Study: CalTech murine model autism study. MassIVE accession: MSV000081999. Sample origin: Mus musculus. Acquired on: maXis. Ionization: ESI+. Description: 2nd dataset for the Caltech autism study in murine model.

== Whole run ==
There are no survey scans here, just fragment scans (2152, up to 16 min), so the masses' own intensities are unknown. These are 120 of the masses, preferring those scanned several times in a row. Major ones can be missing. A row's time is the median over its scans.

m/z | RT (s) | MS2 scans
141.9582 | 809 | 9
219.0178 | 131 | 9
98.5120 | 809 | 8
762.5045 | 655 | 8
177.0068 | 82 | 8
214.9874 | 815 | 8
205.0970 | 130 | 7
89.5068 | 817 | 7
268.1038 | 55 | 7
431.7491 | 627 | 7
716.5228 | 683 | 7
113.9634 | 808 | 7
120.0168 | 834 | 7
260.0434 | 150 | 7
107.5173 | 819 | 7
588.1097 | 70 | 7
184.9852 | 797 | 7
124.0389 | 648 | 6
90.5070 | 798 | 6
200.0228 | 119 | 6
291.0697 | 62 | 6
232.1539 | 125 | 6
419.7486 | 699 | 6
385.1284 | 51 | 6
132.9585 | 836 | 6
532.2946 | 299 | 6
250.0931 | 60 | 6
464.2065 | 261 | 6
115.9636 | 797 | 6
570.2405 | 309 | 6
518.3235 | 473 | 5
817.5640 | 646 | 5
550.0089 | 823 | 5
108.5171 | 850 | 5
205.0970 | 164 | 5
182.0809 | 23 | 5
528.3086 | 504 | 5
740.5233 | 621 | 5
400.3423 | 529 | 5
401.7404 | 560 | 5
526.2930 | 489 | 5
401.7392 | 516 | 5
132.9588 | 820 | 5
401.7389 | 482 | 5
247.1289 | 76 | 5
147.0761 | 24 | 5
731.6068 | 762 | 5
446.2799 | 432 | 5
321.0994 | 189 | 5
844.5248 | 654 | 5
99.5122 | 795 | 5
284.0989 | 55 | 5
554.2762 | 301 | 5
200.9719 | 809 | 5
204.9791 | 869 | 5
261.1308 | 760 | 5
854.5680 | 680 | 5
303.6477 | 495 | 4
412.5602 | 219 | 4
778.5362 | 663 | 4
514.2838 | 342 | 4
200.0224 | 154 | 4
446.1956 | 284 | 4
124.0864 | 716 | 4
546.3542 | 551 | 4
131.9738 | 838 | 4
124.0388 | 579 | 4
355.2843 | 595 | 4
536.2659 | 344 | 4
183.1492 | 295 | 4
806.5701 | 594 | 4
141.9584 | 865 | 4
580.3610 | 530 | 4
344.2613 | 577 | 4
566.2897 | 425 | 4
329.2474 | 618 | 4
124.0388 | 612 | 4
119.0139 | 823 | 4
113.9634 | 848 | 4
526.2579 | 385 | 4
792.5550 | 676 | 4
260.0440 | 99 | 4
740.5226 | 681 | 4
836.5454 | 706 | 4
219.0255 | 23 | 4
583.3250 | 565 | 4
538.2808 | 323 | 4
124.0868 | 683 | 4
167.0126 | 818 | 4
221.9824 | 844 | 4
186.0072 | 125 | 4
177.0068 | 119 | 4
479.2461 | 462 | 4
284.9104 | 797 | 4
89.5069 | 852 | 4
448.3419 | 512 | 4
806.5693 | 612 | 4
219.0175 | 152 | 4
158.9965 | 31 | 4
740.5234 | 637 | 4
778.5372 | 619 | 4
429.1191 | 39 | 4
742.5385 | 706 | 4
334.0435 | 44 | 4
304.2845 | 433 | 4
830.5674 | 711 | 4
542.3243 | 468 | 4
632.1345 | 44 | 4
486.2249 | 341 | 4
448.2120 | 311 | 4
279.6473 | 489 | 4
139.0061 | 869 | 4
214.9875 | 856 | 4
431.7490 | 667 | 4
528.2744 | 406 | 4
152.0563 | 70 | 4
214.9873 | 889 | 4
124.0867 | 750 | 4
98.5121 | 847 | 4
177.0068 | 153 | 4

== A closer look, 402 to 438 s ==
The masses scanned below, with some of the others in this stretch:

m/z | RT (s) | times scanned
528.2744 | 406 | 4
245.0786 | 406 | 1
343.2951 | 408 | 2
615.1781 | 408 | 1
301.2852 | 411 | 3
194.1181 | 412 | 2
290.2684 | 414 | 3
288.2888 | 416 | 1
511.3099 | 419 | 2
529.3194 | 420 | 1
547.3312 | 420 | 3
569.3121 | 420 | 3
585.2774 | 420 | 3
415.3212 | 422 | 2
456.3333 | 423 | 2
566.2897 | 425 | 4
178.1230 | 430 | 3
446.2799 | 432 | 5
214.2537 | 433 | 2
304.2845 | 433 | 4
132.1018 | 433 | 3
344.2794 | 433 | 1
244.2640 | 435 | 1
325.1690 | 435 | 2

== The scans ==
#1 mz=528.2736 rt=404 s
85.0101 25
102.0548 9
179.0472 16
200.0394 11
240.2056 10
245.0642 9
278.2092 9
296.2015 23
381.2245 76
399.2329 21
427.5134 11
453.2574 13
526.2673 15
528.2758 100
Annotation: Neutral losses: C5H7NO3 to 399.2329. Formula: undetermined. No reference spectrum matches.

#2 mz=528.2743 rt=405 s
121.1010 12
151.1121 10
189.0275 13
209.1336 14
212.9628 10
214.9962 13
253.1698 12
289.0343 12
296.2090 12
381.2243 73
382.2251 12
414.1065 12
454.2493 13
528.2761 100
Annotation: Formula: undetermined. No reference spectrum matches.

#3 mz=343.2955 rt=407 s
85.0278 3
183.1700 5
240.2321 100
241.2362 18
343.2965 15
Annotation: Composition C19H39N2O3+; not identified further. A better scan would help confirm this.
Annotated peaks: m/z 240.2321 C15H30NO+ | m/z 343.2965 precursor

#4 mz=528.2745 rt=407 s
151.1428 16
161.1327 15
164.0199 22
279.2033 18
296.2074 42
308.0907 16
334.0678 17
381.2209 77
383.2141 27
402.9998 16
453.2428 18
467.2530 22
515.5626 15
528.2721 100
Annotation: Neutral losses: C2H5NO2 to 453.2428. Formula: undetermined. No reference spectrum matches.

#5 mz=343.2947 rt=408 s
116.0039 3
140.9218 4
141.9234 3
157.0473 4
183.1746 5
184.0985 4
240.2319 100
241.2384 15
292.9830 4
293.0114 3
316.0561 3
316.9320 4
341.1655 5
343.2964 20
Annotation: Composition C19H39N2O3+; not identified further. Likely class: Carboxylic acids and derivatives. A better scan would help confirm this.
Annotated peaks: m/z 183.1746 C12H23O+ | m/z 240.2319 C15H30NO+ | m/z 343.2964 precursor

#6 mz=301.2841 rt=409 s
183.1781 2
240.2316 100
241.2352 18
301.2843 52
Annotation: Likely lauramidopropyl dimethylamine oxide, CCCCCCCCCCCC(=O)NCCC[N+](C)(C)[O-] or a close isomer (C17H36N2O2, [M+H]+).
Annotated peaks: m/z 240.2316 C15H30NO+ (C2H7NO lost) | m/z 301.2843 precursor

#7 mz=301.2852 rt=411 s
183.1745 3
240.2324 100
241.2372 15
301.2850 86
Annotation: Likely lauramidopropyl dimethylamine oxide, CCCCCCCCCCCC(=O)NCCC[N+](C)(C)[O-] or a close isomer (C17H36N2O2, [M+H]+).
Annotated peaks: m/z 240.2324 C15H30NO+ (C2H7NO lost) | m/z 301.2850 precursor

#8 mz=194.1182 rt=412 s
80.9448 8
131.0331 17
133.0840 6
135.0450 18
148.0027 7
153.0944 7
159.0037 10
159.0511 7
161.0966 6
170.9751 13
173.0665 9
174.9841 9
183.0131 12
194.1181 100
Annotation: Tentative composition C11H16NO2+. A better scan would help confirm this.

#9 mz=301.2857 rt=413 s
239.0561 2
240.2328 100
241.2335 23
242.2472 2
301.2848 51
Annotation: Ion C17H37N2O2+, likely [M+H]+ of C17H36N2O2; structure open. A better scan would help confirm this.
Possible structures for C17H36N2O2 [M+H]+ (probability): lauramidopropyl dimethylamine oxide, CCCCCCCCCCCC(=O)NCCC[N+](C)(C)[O-]: 45% | something else: 55%
Annotated peaks: m/z 240.2328 C15H30NO+ (C2H7NO lost) | m/z 301.2848 precursor

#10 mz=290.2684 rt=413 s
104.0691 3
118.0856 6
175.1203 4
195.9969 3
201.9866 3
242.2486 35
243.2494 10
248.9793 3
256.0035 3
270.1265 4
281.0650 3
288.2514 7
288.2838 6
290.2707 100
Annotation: Tentative composition C16H36NO3+.
Annotated peaks: m/z 118.0856 C5H12NO2+ | m/z 242.2486 C15H32NO+ (CH4O2 lost) | m/z 290.2707 precursor

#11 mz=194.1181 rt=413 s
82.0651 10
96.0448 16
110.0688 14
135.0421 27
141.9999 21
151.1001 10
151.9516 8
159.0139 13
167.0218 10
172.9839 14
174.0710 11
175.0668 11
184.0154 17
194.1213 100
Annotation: Formula: undetermined. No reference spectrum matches.

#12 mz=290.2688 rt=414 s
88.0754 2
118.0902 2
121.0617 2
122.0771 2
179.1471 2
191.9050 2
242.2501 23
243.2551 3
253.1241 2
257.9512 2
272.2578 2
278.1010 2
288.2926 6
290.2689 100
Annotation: Tentative composition C16H36NO3+.

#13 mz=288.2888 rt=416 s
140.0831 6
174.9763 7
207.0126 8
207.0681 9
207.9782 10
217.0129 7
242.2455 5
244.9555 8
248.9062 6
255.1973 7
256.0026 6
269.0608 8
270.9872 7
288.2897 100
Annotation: Tentative composition C17H38NO2+. A better scan would help confirm this.

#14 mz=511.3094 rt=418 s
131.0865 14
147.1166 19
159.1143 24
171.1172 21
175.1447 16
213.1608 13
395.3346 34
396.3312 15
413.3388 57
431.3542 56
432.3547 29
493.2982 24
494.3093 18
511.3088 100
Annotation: Composition C28H47O6S+; not identified further.

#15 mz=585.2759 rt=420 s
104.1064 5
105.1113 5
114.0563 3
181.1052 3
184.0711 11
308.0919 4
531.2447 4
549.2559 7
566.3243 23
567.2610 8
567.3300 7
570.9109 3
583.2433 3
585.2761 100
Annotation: Neutral losses: 2 H2O to 549.2559, 3 H2O to 531.2447. Formula: undetermined. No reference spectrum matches.

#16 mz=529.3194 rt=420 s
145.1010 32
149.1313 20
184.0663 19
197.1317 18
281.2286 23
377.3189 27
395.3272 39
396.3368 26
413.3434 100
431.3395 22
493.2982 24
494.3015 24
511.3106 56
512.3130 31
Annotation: Tentative composition C28H49O7S+.

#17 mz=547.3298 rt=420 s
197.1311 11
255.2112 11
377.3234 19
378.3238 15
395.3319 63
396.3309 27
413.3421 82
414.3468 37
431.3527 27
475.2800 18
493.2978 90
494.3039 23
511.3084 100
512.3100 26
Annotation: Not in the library, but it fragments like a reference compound (CC(CCCC(C)(O)COS(=O)(=O)O)C1CCC2C3C(O)CC4CC(O)CCC4(C)C3CC(O)C12C) offset by +14.0157 = +CH2. Formula C28H50O8S, [M+H]+. The formula is firmer than the structure.
Annotated peaks: m/z 255.2112 C19H27+ | m/z 395.3319 C25H47OS+ | m/z 413.3421 C25H49O2S+ | m/z 431.3527 C25H51O3S+ | m/z 493.2978 C28H45O5S+ (3 H2O lost) | m/z 511.3084 C28H47O6S+ (2 H2O lost)

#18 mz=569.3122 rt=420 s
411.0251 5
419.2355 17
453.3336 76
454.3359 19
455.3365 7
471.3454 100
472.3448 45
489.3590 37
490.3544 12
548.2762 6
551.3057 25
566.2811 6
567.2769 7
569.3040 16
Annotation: Appears at about the same time as scan 17, and together they fit one molecule, C28H50O8S, as [M+H]+ there and [M+Na]+ here. The ion is then C28H50NaO8S+.
Annotated peaks: m/z 453.3336 C25H50NaO3S+ | m/z 471.3454 C28H48NaO4+ (H2O4S lost)

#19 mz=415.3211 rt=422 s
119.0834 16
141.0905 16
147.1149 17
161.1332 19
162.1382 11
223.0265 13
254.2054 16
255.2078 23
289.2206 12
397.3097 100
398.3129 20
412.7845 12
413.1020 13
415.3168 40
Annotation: Composition C27H43O3+; not identified further.

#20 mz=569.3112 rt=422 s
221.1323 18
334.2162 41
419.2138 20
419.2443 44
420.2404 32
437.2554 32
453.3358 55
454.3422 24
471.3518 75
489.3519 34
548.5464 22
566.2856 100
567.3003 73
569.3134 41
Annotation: Appears at about the same time as scan 17, and together they fit one molecule, C28H50O8S, as [M+H]+ there and [M+Na]+ here. So this ion is probably C28H50NaO8S+.

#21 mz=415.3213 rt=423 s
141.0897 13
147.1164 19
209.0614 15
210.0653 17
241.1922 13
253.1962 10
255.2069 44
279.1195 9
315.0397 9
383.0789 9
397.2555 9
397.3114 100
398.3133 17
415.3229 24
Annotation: Composition C27H43O3+; not identified further.
Annotated peaks: m/z 141.0897 C8H13O2+ | m/z 147.1164 C11H15+ | m/z 253.1962 C19H25+ | m/z 397.3114 C27H41O2+ (H2O lost) | m/z 415.3229 precursor

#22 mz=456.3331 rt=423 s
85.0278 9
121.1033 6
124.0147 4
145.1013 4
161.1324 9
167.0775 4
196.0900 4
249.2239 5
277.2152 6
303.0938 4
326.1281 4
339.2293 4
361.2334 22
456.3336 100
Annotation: Formula: undetermined. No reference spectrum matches.

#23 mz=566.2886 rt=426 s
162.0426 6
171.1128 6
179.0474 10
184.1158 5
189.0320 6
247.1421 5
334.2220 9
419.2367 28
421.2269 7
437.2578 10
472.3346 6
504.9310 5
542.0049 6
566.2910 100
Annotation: Formula: undetermined. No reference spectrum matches.

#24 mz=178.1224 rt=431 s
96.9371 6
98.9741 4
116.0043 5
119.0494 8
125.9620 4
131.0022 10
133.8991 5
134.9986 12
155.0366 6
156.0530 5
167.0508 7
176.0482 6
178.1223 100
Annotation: Tentative composition C11H16NO+.

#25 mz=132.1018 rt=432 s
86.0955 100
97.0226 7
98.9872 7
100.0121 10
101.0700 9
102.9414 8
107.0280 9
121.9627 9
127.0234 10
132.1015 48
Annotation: Ion C6H14NO2+, likely [M+H]+ of C6H13NO2; structure open.
Possible structures for C6H13NO2 [M+H]+ (probability): Isoleucine, CCC(C)C(N)C(=O)O: 18% | Leucine, CC(C)CC(N)C(=O)O: 5% | something else: 77%
Annotated peaks: m/z 86.0955 C5H12N+ (CH2O2 lost) | m/z 132.1015 precursor

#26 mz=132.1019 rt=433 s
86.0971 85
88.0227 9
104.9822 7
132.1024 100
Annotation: Ion C6H14NO2+, likely [M+H]+ of C6H13NO2; structure open.
Annotated peaks: m/z 86.0971 C5H12N+ (CH2O2 lost) | m/z 132.1024 precursor

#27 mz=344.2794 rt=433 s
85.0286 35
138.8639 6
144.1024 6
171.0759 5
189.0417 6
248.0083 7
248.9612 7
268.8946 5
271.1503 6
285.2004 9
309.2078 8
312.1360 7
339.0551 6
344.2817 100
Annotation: Formula: undetermined. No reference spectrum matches.

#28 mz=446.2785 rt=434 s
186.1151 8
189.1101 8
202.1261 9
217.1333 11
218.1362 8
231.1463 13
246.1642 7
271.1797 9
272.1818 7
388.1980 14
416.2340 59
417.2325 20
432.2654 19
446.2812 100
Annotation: Tentative composition C28H36N3O2+. A better scan would help confirm this.

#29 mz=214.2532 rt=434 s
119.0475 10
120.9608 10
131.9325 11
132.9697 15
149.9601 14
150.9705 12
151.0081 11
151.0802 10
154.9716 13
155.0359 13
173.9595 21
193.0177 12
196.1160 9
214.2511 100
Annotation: Tentative composition C14H32N+. Much of the strong signal is not assigned to this ion.

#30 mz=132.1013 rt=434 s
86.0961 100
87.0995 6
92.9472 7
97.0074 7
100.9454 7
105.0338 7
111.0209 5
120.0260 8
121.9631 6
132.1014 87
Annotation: Tentatively Leucine, CC(C)CC(N)C(=O)O or a related isomer (C6H13NO2, [M+H]+). Likely class: Carboxylic acids and derivatives. A better scan would help confirm this.
Annotated peaks: m/z 86.0961 C5H12N+ (CH2O2 lost) | m/z 132.1014 precursor

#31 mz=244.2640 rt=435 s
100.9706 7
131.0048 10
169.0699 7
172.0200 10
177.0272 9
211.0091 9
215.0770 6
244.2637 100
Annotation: Tentative composition C15H34NO+. A better scan would help confirm this.

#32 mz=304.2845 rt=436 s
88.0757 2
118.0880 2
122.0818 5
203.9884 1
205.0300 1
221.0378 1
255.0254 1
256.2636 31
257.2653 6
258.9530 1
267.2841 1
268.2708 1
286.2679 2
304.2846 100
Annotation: Tentative composition C17H38NO3+. A better scan would help confirm this.
Annotated peaks: m/z 88.0757 C4H10NO+ | m/z 122.0818 C4H12NO3+ | m/z 256.2636 C16H34NO+ (CH4O2 lost) | m/z 304.2846 precursor

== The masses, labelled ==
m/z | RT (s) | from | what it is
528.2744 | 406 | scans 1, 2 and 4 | not assigned
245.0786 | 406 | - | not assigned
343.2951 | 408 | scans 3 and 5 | probably C19H39N2O3+
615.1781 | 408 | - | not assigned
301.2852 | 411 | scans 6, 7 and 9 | likely lauramidopropyl dimethylamine oxide or an isomer, C17H36N2O2 [M+H]+, usually a lab contaminant
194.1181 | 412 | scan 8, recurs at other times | tentatively C11H16NO2+ (perhaps background, or a peak's tail)
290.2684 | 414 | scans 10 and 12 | tentatively C16H36NO3+
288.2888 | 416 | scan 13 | tentatively C17H38NO2+
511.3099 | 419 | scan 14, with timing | probably [M+H-2H2O]+ of the molecule that gives 547.3312 (C28H50O8S)
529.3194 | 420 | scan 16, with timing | probably [M+H-H2O]+ of the molecule that gives 547.3312 (C28H50O8S)
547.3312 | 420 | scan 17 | probably C28H50O8S [M+H]+
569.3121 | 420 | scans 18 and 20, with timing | probably [M+Na]+ of the molecule that gives 547.3312 (C28H50O8S)
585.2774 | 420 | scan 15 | not assigned
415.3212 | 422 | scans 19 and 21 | probably C27H43O3+
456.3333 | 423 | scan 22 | not assigned
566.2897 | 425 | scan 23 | not assigned
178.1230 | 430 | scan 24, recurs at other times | tentatively C11H16NO+ (perhaps background, or a peak's tail)
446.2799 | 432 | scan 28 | tentatively C28H36N3O2+
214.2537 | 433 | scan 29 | tentatively C14H32N+ (the spectrum may be mixed)
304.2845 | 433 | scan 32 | tentatively C17H38NO3+
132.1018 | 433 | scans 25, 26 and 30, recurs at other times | tentatively Leucine or an isomer, C6H13NO2 [M+H]+ (perhaps background, or a peak's tail)
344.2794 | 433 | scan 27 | not assigned
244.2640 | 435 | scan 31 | tentatively C15H34NO+
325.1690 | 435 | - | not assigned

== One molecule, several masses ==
- At 420 s, 4 masses probably come from one molecule, C28H50O8S: 547.3312 [M+H]+, 569.3121 [M+Na]+, 529.3194 [M+H-H2O]+ and 511.3099 [M+H-2H2O]+.